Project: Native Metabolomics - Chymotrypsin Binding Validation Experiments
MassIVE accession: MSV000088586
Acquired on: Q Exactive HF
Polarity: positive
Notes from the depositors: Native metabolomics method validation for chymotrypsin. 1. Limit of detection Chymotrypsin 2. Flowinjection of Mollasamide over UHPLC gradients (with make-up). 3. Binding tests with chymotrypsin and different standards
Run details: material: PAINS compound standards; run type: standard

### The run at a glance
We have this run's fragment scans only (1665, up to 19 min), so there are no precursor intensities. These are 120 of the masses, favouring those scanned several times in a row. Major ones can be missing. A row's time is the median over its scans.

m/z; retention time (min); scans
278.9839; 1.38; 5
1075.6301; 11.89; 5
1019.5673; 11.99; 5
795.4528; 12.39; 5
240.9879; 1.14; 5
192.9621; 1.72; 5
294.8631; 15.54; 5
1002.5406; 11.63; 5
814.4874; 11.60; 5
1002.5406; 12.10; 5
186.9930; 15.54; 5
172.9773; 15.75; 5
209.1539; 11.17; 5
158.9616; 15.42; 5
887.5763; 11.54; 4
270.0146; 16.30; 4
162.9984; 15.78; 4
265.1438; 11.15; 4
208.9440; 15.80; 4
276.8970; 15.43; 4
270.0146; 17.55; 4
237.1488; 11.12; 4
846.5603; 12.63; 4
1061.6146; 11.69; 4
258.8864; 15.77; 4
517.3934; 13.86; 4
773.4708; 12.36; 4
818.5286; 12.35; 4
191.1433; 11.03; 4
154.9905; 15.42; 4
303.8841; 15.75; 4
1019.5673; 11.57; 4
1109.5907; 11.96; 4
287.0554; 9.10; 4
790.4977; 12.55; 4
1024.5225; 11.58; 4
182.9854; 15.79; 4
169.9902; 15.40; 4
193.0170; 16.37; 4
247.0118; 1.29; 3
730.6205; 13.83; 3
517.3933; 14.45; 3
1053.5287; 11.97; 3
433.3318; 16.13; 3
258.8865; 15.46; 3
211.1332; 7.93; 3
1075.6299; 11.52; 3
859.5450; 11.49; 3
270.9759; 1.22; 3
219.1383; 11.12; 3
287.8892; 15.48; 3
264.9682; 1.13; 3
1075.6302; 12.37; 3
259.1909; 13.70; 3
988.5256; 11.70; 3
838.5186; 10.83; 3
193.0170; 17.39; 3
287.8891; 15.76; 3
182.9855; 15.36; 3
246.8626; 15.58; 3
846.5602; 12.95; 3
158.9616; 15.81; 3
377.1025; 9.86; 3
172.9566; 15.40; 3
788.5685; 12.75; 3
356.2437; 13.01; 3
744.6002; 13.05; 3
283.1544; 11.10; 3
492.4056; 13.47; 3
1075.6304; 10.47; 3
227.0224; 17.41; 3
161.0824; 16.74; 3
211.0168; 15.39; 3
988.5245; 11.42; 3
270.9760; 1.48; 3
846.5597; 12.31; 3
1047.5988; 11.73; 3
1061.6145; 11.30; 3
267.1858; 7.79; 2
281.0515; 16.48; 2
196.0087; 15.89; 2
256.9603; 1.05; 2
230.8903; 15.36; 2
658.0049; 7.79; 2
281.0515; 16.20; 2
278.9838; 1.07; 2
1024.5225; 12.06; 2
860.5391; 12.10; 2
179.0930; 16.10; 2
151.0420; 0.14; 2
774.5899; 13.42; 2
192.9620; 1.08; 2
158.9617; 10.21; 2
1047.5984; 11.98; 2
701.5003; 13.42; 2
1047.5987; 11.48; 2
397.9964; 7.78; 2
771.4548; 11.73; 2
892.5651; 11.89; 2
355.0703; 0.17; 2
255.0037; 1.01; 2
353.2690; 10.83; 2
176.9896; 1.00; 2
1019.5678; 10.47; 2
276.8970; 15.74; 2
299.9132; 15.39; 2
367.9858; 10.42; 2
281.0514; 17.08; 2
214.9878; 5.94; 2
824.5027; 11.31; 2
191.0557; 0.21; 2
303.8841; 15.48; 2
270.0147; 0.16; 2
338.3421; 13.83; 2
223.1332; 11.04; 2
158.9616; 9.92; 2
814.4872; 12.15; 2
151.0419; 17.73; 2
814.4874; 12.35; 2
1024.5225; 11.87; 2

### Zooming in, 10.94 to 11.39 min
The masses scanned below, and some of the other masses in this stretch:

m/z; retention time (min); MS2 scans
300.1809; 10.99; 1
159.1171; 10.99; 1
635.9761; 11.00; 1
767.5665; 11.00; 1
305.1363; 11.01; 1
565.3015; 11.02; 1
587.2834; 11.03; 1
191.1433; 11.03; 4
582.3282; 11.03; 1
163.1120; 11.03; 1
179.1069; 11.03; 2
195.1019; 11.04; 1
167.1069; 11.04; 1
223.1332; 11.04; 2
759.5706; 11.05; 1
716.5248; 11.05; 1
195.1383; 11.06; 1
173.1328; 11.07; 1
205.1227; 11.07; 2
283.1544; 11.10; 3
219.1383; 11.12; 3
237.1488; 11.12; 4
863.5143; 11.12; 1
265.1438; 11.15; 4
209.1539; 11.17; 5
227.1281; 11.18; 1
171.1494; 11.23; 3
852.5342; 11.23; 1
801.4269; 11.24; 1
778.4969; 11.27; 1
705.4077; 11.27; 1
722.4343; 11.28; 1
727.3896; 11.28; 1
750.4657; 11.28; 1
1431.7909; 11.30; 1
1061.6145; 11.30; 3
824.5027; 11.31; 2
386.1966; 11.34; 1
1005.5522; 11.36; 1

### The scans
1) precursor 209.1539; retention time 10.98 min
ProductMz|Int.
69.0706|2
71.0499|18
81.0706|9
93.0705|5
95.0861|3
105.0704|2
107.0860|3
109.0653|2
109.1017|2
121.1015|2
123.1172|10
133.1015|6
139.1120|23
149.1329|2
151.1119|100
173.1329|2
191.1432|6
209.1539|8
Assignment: The ion is C13H21O2+.
Assigned peaks:
209.1539 = precursor
191.1432 = C13H19O+ loss of H2O
151.1119 = C10H15O+ loss of C3H6O
139.1120 = C9H15O+ loss of C4H6O
133.1015 = C10H13+ loss of C3H8O2
123.1172 = C9H15+ loss of C4H6O2
93.0705 = C7H9+ loss of C6H12O2
81.0706 = C6H9+ loss of C7H12O2
71.0499 = C4H7O+ loss of C9H14O

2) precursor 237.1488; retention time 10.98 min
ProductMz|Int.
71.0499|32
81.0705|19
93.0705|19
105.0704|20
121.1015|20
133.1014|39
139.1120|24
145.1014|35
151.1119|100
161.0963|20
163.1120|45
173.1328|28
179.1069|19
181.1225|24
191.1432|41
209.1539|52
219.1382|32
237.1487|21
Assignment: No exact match. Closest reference: Dihydroartemisinin, CC1CCC2C(C)C(O)OC3OC4(C)CCC1C32OO4 ([M+H-2H2O]+ 249.1485), shifted by -12.0000 (-C). Ion formula C14H21O3+. The formula is firmer than the structure.
Assigned peaks:
237.1487 = precursor
219.1382 = C14H19O2+ loss of H2O
209.1539 = C13H21O2+ loss of CO
191.1432 = C13H19O+ loss of CH2O2
179.1069 = C11H15O2+ loss of C3H6O
173.1328 = C13H17+ loss of CH2O2 + H2O
163.1120 = C11H15O+ loss of C3H6O2
161.0963 = C11H13O+ loss of C3H8O2
151.1119 = C10H15O+ loss of C4H6O2
145.1014 = C11H13+ loss of C3H8O3
133.1014 = C10H13+ loss of C4H8O3
121.1015 = C9H13+ loss of C5H8O3
105.0704 = C8H9+ loss of C6H12O3
93.0705 = C7H9+ loss of C7H12O3
81.0705 = C6H9+ loss of C8H12O3
71.0499 = C4H7O+ loss of C10H14O2

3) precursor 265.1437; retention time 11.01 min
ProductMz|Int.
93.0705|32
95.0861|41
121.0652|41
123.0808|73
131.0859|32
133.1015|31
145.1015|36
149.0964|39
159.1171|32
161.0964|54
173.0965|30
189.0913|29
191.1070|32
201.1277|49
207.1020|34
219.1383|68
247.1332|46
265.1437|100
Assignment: The ion is C15H21O4+.
Assigned peaks:
265.1437 = precursor
247.1332 = C15H19O3+ loss of H2O
219.1383 = C14H19O2+ loss of CH2O2
207.1020 = C12H15O3+ loss of C3H6O
201.1277 = C14H17O+ loss of CH2O2 + H2O
191.1070 = C12H15O2+ loss of C3H6O2
189.0913 = C12H13O2+ loss of C3H8O2
173.0965 = C12H13O+ loss of C3H8O3
161.0964 = C11H13O+ loss of C4H8O3
159.1171 = C12H15+ loss of C3H6O4
149.0964 = C10H13O+ loss of C5H8O3
145.1015 = C11H13+ loss of C4H8O4
133.1015 = C10H13+ loss of C5H8O4
131.0859 = C10H11+ loss of C5H10O4
123.0808 = C8H11O+ loss of C7H10O3
121.0652 = C8H9O+ loss of C7H12O3
95.0861 = C7H11+ loss of C8H10O4
93.0705 = C7H9+ loss of C8H12O4

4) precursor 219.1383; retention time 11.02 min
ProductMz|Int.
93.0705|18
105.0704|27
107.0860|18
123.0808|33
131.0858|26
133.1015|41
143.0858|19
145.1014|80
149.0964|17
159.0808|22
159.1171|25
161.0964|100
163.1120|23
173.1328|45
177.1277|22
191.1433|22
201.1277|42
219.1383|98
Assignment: The ion is C14H19O2+.
Assigned peaks:
219.1383 = precursor
201.1277 = C14H17O+ loss of H2O
191.1433 = C13H19O+ loss of CO
177.1277 = C12H17O+ loss of C2H2O
173.1328 = C13H17+ loss of CH2O2
163.1120 = C11H15O+ loss of C3H4O
161.0964 = C11H13O+ loss of C3H6O
159.1171 = C12H15+ loss of C2H4O2
159.0808 = C11H11O+ loss of C3H8O
149.0964 = C10H13O+ loss of C4H6O
145.1014 = C11H13+ loss of C3H6O2
143.0858 = C11H11+ loss of C3H8O2
133.1015 = C10H13+ loss of C4H6O2
131.0858 = C10H11+ loss of C4H8O2
123.0808 = C8H11O+ loss of C6H8O
107.0860 = C8H11+ loss of C6H8O2
105.0704 = C8H9+ loss of C6H10O2
93.0705 = C7H9+ loss of C7H10O2

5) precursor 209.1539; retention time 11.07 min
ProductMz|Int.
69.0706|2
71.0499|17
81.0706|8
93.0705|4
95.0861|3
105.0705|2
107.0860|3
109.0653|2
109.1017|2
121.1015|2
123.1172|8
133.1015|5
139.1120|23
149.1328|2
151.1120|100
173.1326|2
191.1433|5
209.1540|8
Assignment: The ion is C13H21O2+.
Assigned peaks:
209.1540 = precursor
191.1433 = C13H19O+ loss of H2O
151.1120 = C10H15O+ loss of C3H6O
139.1120 = C9H15O+ loss of C4H6O
133.1015 = C10H13+ loss of C3H8O2
123.1172 = C9H15+ loss of C4H6O2
81.0706 = C6H9+ loss of C7H12O2
71.0499 = C4H7O+ loss of C9H14O

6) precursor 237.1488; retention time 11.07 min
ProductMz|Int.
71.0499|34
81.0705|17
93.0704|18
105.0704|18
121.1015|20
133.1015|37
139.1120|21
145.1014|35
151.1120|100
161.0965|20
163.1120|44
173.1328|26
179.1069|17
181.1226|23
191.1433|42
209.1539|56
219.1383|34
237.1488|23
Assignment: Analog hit: Dihydroartemisinin | CC1CCC2C(C)C(O)OC3OC4(C)CCC1C32OO4 | [M+H-2H2O]+ | delta -12.0000 | -C. That gives C14H21O3+. Treat the relationship as a lead only.
Assigned peaks:
237.1488 = precursor
219.1383 = C14H19O2+ loss of H2O
209.1539 = C13H21O2+ loss of CO
191.1433 = C13H19O+ loss of CH2O2
179.1069 = C11H15O2+ loss of C3H6O
173.1328 = C13H17+ loss of CH2O2 + H2O
163.1120 = C11H15O+ loss of C3H6O2
161.0965 = C11H13O+ loss of C3H8O2
151.1120 = C10H15O+ loss of C4H6O2
145.1014 = C11H13+ loss of C3H8O3
133.1015 = C10H13+ loss of C4H8O3
121.1015 = C9H13+ loss of C5H8O3
105.0704 = C8H9+ loss of C6H12O3
93.0704 = C7H9+ loss of C7H12O3
81.0705 = C6H9+ loss of C8H12O3
71.0499 = C4H7O+ loss of C10H14O2

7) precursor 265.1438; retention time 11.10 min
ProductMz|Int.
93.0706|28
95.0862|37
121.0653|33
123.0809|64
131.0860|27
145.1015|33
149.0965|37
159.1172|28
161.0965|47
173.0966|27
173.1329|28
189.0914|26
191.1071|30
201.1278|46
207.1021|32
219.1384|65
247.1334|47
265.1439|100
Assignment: The ion is C15H21O4+.
Assigned peaks:
265.1439 = precursor
247.1334 = C15H19O3+ loss of H2O
219.1384 = C14H19O2+ loss of CH2O2
207.1021 = C12H15O3+ loss of C3H6O
201.1278 = C14H17O+ loss of CH2O2 + H2O
191.1071 = C12H15O2+ loss of C3H6O2
189.0914 = C12H13O2+ loss of C3H8O2
173.1329 = C13H17+ loss of C2H4O4
173.0966 = C12H13O+ loss of C3H8O3
161.0965 = C11H13O+ loss of C4H8O3
159.1172 = C12H15+ loss of C3H6O4
149.0965 = C10H13O+ loss of C5H8O3
145.1015 = C11H13+ loss of C4H8O4
131.0860 = C10H11+ loss of C5H10O4
123.0809 = C8H11O+ loss of C7H10O3
121.0653 = C8H9O+ loss of C7H12O3
95.0862 = C7H11+ loss of C8H10O4
93.0706 = C7H9+ loss of C8H12O4

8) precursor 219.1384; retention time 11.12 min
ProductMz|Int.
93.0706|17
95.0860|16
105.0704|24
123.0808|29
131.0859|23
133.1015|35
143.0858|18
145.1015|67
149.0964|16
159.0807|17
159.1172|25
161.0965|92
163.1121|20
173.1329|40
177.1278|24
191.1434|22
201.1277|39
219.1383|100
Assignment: The ion is C14H19O2+.
Assigned peaks:
219.1383 = precursor
201.1277 = C14H17O+ loss of H2O
191.1434 = C13H19O+ loss of CO
177.1278 = C12H17O+ loss of C2H2O
173.1329 = C13H17+ loss of CH2O2
163.1121 = C11H15O+ loss of C3H4O
161.0965 = C11H13O+ loss of C3H6O
159.1172 = C12H15+ loss of C2H4O2
159.0807 = C11H11O+ loss of C3H8O
149.0964 = C10H13O+ loss of C4H6O
145.1015 = C11H13+ loss of C3H6O2
143.0858 = C11H11+ loss of C3H8O2
133.1015 = C10H13+ loss of C4H6O2
131.0859 = C10H11+ loss of C4H8O2
123.0808 = C8H11O+ loss of C6H8O
105.0704 = C8H9+ loss of C6H10O2
95.0860 = C7H11+ loss of C7H8O2
93.0706 = C7H9+ loss of C7H10O2

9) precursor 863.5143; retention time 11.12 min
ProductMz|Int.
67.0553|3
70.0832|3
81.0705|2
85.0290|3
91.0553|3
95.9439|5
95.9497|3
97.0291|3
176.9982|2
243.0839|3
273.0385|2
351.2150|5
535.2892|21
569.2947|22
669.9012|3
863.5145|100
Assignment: By mass alone: 97.0291 C5H5O2+, 85.0290 C4H5O2+, 81.0705 C6H9+. Formula: undetermined. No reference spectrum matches.

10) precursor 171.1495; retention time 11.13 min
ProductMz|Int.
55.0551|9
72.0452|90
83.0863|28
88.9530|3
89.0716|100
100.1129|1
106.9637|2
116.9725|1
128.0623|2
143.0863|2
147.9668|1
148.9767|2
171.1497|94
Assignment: Ion C9H19N2O+, likely [M+H]+ of C9H18N2O; structure open.
Candidates for C9H18N2O [M+H]+, with the chance of each:
3-Cyclohexyl-1,1-dimethylurea, CN(C)C(=O)NC1CCCCC1 (0.24)
something else (0.76)
Assigned peaks:
171.1497 = precursor
89.0716 = C3H9N2O+ loss of C6H10
83.0863 = C6H11+ loss of C3H8N2O
72.0452 = C3H6NO+ loss of C6H13N
55.0551 = C4H7+ loss of C5H12N2O

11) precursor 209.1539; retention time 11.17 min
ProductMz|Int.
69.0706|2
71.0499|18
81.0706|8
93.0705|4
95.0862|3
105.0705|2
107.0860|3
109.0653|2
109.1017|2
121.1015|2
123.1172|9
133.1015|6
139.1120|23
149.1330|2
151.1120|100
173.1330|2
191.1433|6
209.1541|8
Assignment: The ion is C13H21O2+.
Assigned peaks:
209.1541 = precursor
191.1433 = C13H19O+ loss of H2O
151.1120 = C10H15O+ loss of C3H6O
139.1120 = C9H15O+ loss of C4H6O
133.1015 = C10H13+ loss of C3H8O2
123.1172 = C9H15+ loss of C4H6O2
81.0706 = C6H9+ loss of C7H12O2
71.0499 = C4H7O+ loss of C9H14O

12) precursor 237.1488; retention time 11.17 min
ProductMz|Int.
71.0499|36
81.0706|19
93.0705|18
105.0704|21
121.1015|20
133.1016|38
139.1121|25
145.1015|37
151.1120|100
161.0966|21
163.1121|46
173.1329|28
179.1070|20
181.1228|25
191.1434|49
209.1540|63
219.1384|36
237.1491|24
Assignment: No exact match. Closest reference: Dihydroartemisinin, CC1CCC2C(C)C(O)OC3OC4(C)CCC1C32OO4 ([M+H-2H2O]+ 249.1485), shifted by -12.0000 (-C). That gives C14H21O3+. The link is tentative.
Assigned peaks:
237.1491 = precursor
219.1384 = C14H19O2+ loss of H2O
209.1540 = C13H21O2+ loss of CO
191.1434 = C13H19O+ loss of CH2O2
179.1070 = C11H15O2+ loss of C3H6O
173.1329 = C13H17+ loss of CH2O2 + H2O
163.1121 = C11H15O+ loss of C3H6O2
161.0966 = C11H13O+ loss of C3H8O2
151.1120 = C10H15O+ loss of C4H6O2
145.1015 = C11H13+ loss of C3H8O3
133.1016 = C10H13+ loss of C4H8O3
121.1015 = C9H13+ loss of C5H8O3
105.0704 = C8H9+ loss of C6H12O3
93.0705 = C7H9+ loss of C7H12O3
81.0706 = C6H9+ loss of C8H12O3
71.0499 = C4H7O+ loss of C10H14O2

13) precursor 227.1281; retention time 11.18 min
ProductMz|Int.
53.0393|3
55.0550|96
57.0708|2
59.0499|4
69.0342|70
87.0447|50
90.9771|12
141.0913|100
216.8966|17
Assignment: Ion C12H19O4+, likely [M+H]+ of C12H18O4; structure open. Likely class: Carboxylic acids and derivatives.
Candidates for C12H18O4 [M+H]+, with the chance of each:
1,3-Butyleneglycol dimethacrylate, C=C(C)C(=O)OCCC(C)OC(=O)C(=C)C (0.49)
Butane-1,4-diyl bis(2-methylprop-2-enoate), C=C(C)C(=O)OCCCCOC(=O)C(=C)C (0.21)
4-[(E)-but-2-enoyl]oxybutyl (E)-but-2-enoate, CC=CC(=O)OCCCCOC(=O)C=CC (0.06)
[3-[(E)-but-2-enoyl]oxy-2-methylpropyl] (E)-but-2-enoate, CC=CC(=O)OCC(C)COC(=O)C=CC (0.04)
something else (0.20)
Assigned peaks:
141.0913 = C8H13O2+ loss of C4H6O2
87.0447 = C4H7O2+ loss of C8H12O2
69.0342 = C4H5O+ loss of C8H14O3
55.0550 = C4H7+ loss of C8H12O4

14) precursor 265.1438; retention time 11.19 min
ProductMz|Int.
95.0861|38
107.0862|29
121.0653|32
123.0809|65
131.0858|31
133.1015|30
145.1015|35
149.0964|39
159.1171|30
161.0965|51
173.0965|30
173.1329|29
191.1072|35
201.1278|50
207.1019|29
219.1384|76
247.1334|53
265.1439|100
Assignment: The ion is C15H21O4+.
Assigned peaks:
265.1439 = precursor
247.1334 = C15H19O3+ loss of H2O
219.1384 = C14H19O2+ loss of CH2O2
207.1019 = C12H15O3+ loss of C3H6O
201.1278 = C14H17O+ loss of CH2O2 + H2O
191.1072 = C12H15O2+ loss of C3H6O2
173.1329 = C13H17+ loss of C2H4O4
173.0965 = C12H13O+ loss of C3H8O3
161.0965 = C11H13O+ loss of C4H8O3
159.1171 = C12H15+ loss of C3H6O4
149.0964 = C10H13O+ loss of C5H8O3
145.1015 = C11H13+ loss of C4H8O4
133.1015 = C10H13+ loss of C5H8O4
131.0858 = C10H11+ loss of C5H10O4
123.0809 = C8H11O+ loss of C7H10O3
121.0653 = C8H9O+ loss of C7H12O3
107.0862 = C8H11+ loss of C7H10O4
95.0861 = C7H11+ loss of C8H10O4

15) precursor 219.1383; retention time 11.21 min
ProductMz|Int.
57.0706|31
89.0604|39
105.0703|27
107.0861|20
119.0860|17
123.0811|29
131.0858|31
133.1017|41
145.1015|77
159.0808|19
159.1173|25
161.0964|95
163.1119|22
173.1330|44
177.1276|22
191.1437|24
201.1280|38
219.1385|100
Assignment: The ion is C14H19O2+.
Assigned peaks:
219.1385 = precursor
201.1280 = C14H17O+ loss of H2O
191.1437 = C13H19O+ loss of CO
177.1276 = C12H17O+ loss of C2H2O
173.1330 = C13H17+ loss of CH2O2
163.1119 = C11H15O+ loss of C3H4O
161.0964 = C11H13O+ loss of C3H6O
159.1173 = C12H15+ loss of C2H4O2
159.0808 = C11H11O+ loss of C3H8O
145.1015 = C11H13+ loss of C3H6O2
133.1017 = C10H13+ loss of C4H6O2
131.0858 = C10H11+ loss of C4H8O2
123.0811 = C8H11O+ loss of C6H8O
119.0860 = C9H11+ loss of C5H8O2
107.0861 = C8H11+ loss of C6H8O2
105.0703 = C8H9+ loss of C6H10O2
57.0706 = C4H9+ loss of C10H10O2

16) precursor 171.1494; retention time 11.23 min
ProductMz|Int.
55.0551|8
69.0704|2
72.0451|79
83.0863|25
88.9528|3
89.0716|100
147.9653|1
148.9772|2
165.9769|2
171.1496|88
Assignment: Ion C9H19N2O+, likely [M+H]+ of C9H18N2O; structure open.
Candidates for C9H18N2O [M+H]+, with the chance of each:
3-Cyclohexyl-1,1-dimethylurea, CN(C)C(=O)NC1CCCCC1 (0.24)
something else (0.76)
Assigned peaks:
171.1496 = precursor
89.0716 = C3H9N2O+ loss of C6H10
83.0863 = C6H11+ loss of C3H8N2O
72.0451 = C3H6NO+ loss of C6H13N
55.0551 = C4H7+ loss of C5H12N2O

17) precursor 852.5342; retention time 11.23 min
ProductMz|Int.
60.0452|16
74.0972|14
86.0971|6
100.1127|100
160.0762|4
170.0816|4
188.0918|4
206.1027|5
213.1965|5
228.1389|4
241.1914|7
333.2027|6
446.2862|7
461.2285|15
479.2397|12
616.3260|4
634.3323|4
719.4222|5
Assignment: By mass alone: 100.1127 C6H14N+, 86.0971 C5H12N+, 74.0972 C4H12N+. Formula: undetermined. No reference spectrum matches.

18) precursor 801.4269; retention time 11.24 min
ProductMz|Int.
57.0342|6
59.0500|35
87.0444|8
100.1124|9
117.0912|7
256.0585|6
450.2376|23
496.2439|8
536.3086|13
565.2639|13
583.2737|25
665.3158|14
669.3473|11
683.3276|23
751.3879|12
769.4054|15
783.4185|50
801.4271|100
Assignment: Precursor loses H2O to 783.4185. By mass alone: 117.0912 C6H13O2+, 100.1124 C6H14N+, 87.0444 C4H7O2+, 57.0342 C3H5O+. Formula: undetermined. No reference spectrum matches.

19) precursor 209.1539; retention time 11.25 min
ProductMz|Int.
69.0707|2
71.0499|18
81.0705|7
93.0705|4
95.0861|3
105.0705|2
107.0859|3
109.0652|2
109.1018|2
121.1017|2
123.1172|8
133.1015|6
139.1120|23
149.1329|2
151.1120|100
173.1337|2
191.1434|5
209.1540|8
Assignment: The ion is C13H21O2+.
Assigned peaks:
209.1540 = precursor
191.1434 = C13H19O+ loss of H2O
151.1120 = C10H15O+ loss of C3H6O
139.1120 = C9H15O+ loss of C4H6O
133.1015 = C10H13+ loss of C3H8O2
123.1172 = C9H15+ loss of C4H6O2
81.0705 = C6H9+ loss of C7H12O2
71.0499 = C4H7O+ loss of C9H14O

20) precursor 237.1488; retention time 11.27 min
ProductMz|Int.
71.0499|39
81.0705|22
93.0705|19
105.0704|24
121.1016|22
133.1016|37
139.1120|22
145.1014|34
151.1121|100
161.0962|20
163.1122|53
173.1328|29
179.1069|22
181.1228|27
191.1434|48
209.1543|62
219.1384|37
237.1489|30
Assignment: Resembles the [M+H-H2O]+ spectrum of artemisinin (CC1CCC2C(C)C(=O)OC3OC4(C)CCC1C32OO4, m/z 265.1434); the precursor differs by -CO. That gives C14H21O3+. The scaffold is a hypothesis.
Assigned peaks:
237.1489 = precursor
219.1384 = C14H19O2+ loss of H2O
209.1543 = C13H21O2+ loss of CO
191.1434 = C13H19O+ loss of CH2O2
179.1069 = C11H15O2+ loss of C3H6O
173.1328 = C13H17+ loss of CH2O2 + H2O
163.1122 = C11H15O+ loss of C3H6O2
161.0962 = C11H13O+ loss of C3H8O2
151.1121 = C10H15O+ loss of C4H6O2
145.1014 = C11H13+ loss of C3H8O3
133.1016 = C10H13+ loss of C4H8O3
121.1016 = C9H13+ loss of C5H8O3
105.0704 = C8H9+ loss of C6H12O3
93.0705 = C7H9+ loss of C7H12O3
81.0705 = C6H9+ loss of C8H12O3
71.0499 = C4H7O+ loss of C10H14O2

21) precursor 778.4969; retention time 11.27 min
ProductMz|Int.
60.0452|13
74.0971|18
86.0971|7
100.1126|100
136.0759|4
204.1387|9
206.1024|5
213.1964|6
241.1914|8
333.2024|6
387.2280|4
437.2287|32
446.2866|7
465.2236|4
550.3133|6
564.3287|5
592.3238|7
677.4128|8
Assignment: By mass alone: 100.1126 C6H14N+, 86.0971 C5H12N+, 74.0971 C4H12N+. Formula: undetermined. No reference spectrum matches.

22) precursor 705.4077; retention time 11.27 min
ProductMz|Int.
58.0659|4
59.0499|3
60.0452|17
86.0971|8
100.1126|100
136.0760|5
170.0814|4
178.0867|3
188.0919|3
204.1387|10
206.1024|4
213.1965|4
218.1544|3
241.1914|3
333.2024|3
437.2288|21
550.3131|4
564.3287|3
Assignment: By mass alone: 136.0760 C8H10NO+, 100.1126 C6H14N+, 86.0971 C5H12N+. Formula: undetermined. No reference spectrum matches.

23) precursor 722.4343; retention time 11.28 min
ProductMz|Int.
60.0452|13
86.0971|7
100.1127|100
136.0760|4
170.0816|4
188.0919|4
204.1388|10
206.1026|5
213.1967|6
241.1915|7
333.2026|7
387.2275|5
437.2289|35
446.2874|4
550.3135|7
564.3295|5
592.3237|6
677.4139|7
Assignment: Ion formula probably C36H60N5O10+. Likely class: Peptidomimetics.
Assigned peaks:
677.4139 = C35H57N4O9+ loss of CH3NO
592.3237 = C30H46N3O9+ loss of C6H14N2O
564.3295 = C29H46N3O8+ loss of C7H14N2O2
550.3135 = C28H44N3O8+ loss of C8H16N2O2
446.2874 = C21H40N3O7+
333.2026 = C15H29N2O6+
241.1915 = C13H25N2O2+
213.1967 = C12H25N2O+
206.1026 = C8H16NO5+
204.1388 = C13H18NO+
100.1127 = C6H14N+
86.0971 = C5H12N+
60.0452 = C2H6NO+

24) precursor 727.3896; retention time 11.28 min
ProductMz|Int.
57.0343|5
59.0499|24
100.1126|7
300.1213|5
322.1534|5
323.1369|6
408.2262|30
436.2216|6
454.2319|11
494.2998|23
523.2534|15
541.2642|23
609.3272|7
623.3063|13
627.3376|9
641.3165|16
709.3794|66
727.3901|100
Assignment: By mass alone: 100.1126 C6H14N+. Formula: undetermined. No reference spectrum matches.

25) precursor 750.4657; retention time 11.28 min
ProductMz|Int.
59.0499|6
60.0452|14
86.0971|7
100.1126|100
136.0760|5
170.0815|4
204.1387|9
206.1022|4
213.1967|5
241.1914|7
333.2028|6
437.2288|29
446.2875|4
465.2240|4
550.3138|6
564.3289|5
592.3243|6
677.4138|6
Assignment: By mass alone: 100.1126 C6H14N+, 86.0971 C5H12N+. Formula: undetermined. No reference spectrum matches.

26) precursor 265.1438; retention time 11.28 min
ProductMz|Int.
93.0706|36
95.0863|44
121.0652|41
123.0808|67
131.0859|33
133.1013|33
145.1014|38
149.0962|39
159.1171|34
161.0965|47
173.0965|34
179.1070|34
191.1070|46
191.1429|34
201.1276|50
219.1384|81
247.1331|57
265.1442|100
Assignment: The ion is C15H21O4+.
Candidates for C15H22O5 [M+H-H2O]+, with the chance of each:
artemisinin, CC1CCC2C(C)C(=O)OC3OC4(C)CCC1C32OO4 (0.16)
something else (0.84)
Assigned peaks:
265.1442 = precursor
247.1331 = C15H19O3+ loss of H2O
219.1384 = C14H19O2+ loss of CH2O2
201.1276 = C14H17O+ loss of CH2O2 + H2O
191.1429 = C13H19O+ loss of C2H2O3
191.1070 = C12H15O2+ loss of C3H6O2
179.1070 = C11H15O2+ loss of C4H6O2
173.0965 = C12H13O+ loss of C3H8O3
161.0965 = C11H13O+ loss of C4H8O3
159.1171 = C12H15+ loss of C3H6O4
149.0962 = C10H13O+ loss of C5H8O3
145.1014 = C11H13+ loss of C4H8O4
133.1013 = C10H13+ loss of C5H8O4
131.0859 = C10H11+ loss of C5H10O4
123.0808 = C8H11O+ loss of C7H10O3
121.0652 = C8H9O+ loss of C7H12O3
95.0863 = C7H11+ loss of C8H10O4
93.0706 = C7H9+ loss of C8H12O4

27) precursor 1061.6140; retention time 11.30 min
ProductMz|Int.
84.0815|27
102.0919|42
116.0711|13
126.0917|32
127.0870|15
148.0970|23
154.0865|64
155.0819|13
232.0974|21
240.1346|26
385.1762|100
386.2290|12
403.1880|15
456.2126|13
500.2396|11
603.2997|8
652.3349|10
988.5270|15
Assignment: By mass alone: 155.0819 C7H11N2O2+, 154.0865 C8H12NO2+, 148.0970 C6H14NO3+, 127.0870 C6H11N2O+, 126.0917 C7H12NO+, 116.0711 C5H10NO2+, 102.0919 C5H12NO+, 84.0815 C5H10N+. Commonly read as 84.0815 (lysine or pipecolate immonium), though other structures fit. Formula: undetermined. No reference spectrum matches.

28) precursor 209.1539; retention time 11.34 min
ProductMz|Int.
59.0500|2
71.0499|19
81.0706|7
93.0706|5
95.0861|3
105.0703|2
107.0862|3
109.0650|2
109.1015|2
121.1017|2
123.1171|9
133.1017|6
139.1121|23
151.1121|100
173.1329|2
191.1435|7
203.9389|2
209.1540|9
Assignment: The ion is C13H21O2+.
Assigned peaks:
209.1540 = precursor
191.1435 = C13H19O+ loss of H2O
151.1121 = C10H15O+ loss of C3H6O
139.1121 = C9H15O+ loss of C4H6O
133.1017 = C10H13+ loss of C3H8O2
123.1171 = C9H15+ loss of C4H6O2
93.0706 = C7H9+ loss of C6H12O2
81.0706 = C6H9+ loss of C7H12O2
71.0499 = C4H7O+ loss of C9H14O

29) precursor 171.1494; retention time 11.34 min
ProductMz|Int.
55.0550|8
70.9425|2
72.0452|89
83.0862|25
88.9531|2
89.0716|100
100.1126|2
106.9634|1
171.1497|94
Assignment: Ion C9H19N2O+, likely [M+H]+ of C9H18N2O; structure open.
Candidates for C9H18N2O [M+H]+, with the chance of each:
3-Cyclohexyl-1,1-dimethylurea, CN(C)C(=O)NC1CCCCC1 (0.24)
something else (0.76)
Assigned peaks:
171.1497 = precursor
89.0716 = C3H9N2O+ loss of C6H10
83.0862 = C6H11+ loss of C3H8N2O
72.0452 = C3H6NO+ loss of C6H13N
55.0550 = C4H7+ loss of C5H12N2O

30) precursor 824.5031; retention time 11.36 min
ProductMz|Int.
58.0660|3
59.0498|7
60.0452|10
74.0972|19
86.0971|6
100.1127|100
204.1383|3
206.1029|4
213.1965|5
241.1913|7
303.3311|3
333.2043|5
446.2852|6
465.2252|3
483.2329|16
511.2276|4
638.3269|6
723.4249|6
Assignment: By mass alone: 100.1127 C6H14N+, 86.0971 C5H12N+, 74.0972 C4H12N+, 59.0498 C3H7O+. Formula: undetermined. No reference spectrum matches.

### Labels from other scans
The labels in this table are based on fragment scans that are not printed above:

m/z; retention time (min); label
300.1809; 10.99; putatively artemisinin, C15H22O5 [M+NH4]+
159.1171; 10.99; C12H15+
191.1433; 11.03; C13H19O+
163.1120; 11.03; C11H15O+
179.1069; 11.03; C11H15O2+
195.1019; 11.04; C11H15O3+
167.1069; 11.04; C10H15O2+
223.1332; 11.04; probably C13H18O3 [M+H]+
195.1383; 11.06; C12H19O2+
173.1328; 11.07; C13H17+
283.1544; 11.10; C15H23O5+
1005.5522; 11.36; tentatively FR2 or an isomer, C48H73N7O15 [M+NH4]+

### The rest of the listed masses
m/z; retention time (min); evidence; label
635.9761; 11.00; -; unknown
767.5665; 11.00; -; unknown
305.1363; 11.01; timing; probably [M+Na]+ of the molecule that gives 300.1809 (putatively artemisinin)
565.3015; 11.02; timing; probably [2M+H]+ of the molecule that gives 300.1809 (putatively artemisinin)
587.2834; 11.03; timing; probably [2M+Na]+ of the molecule that gives 300.1809 (putatively artemisinin)
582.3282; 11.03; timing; probably [2M+NH4]+ of the molecule that gives 300.1809 (putatively artemisinin)
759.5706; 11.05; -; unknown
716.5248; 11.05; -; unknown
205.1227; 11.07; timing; probably [M+H-H2O]+ of the molecule that gives 223.1332 (C13H18O3)
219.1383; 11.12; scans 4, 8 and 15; C14H19O2+
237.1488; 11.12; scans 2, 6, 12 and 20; C14H21O3+
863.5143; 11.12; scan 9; unknown
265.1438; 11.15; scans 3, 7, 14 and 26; C15H21O4+
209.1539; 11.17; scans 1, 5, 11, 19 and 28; C13H21O2+
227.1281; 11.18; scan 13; probably C12H18O4 [M+H]+
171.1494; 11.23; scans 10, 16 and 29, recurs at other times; probably C9H18N2O [M+H]+ (perhaps background, or a peak's tail)
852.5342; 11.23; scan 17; unknown
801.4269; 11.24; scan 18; unknown
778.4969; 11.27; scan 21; unknown
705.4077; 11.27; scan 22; unknown
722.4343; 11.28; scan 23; tentatively C36H60N5O10+
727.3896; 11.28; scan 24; unknown
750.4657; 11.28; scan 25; unknown
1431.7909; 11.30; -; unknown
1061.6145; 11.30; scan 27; unknown
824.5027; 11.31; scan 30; unknown
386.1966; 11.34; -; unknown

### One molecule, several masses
- At 10.99 min, 5 masses probably come from one molecule, putatively artemisinin (C15H22O5): 300.1809 [M+NH4]+, 305.1363 [M+Na]+, 565.3015 [2M+H]+, 587.2834 [2M+Na]+ and 582.3282 [2M+NH4]+.
- At 11.04 min, 2 masses probably come from one molecule, C13H18O3: 223.1332 [M+H]+ and 205.1227 [M+H-H2O]+.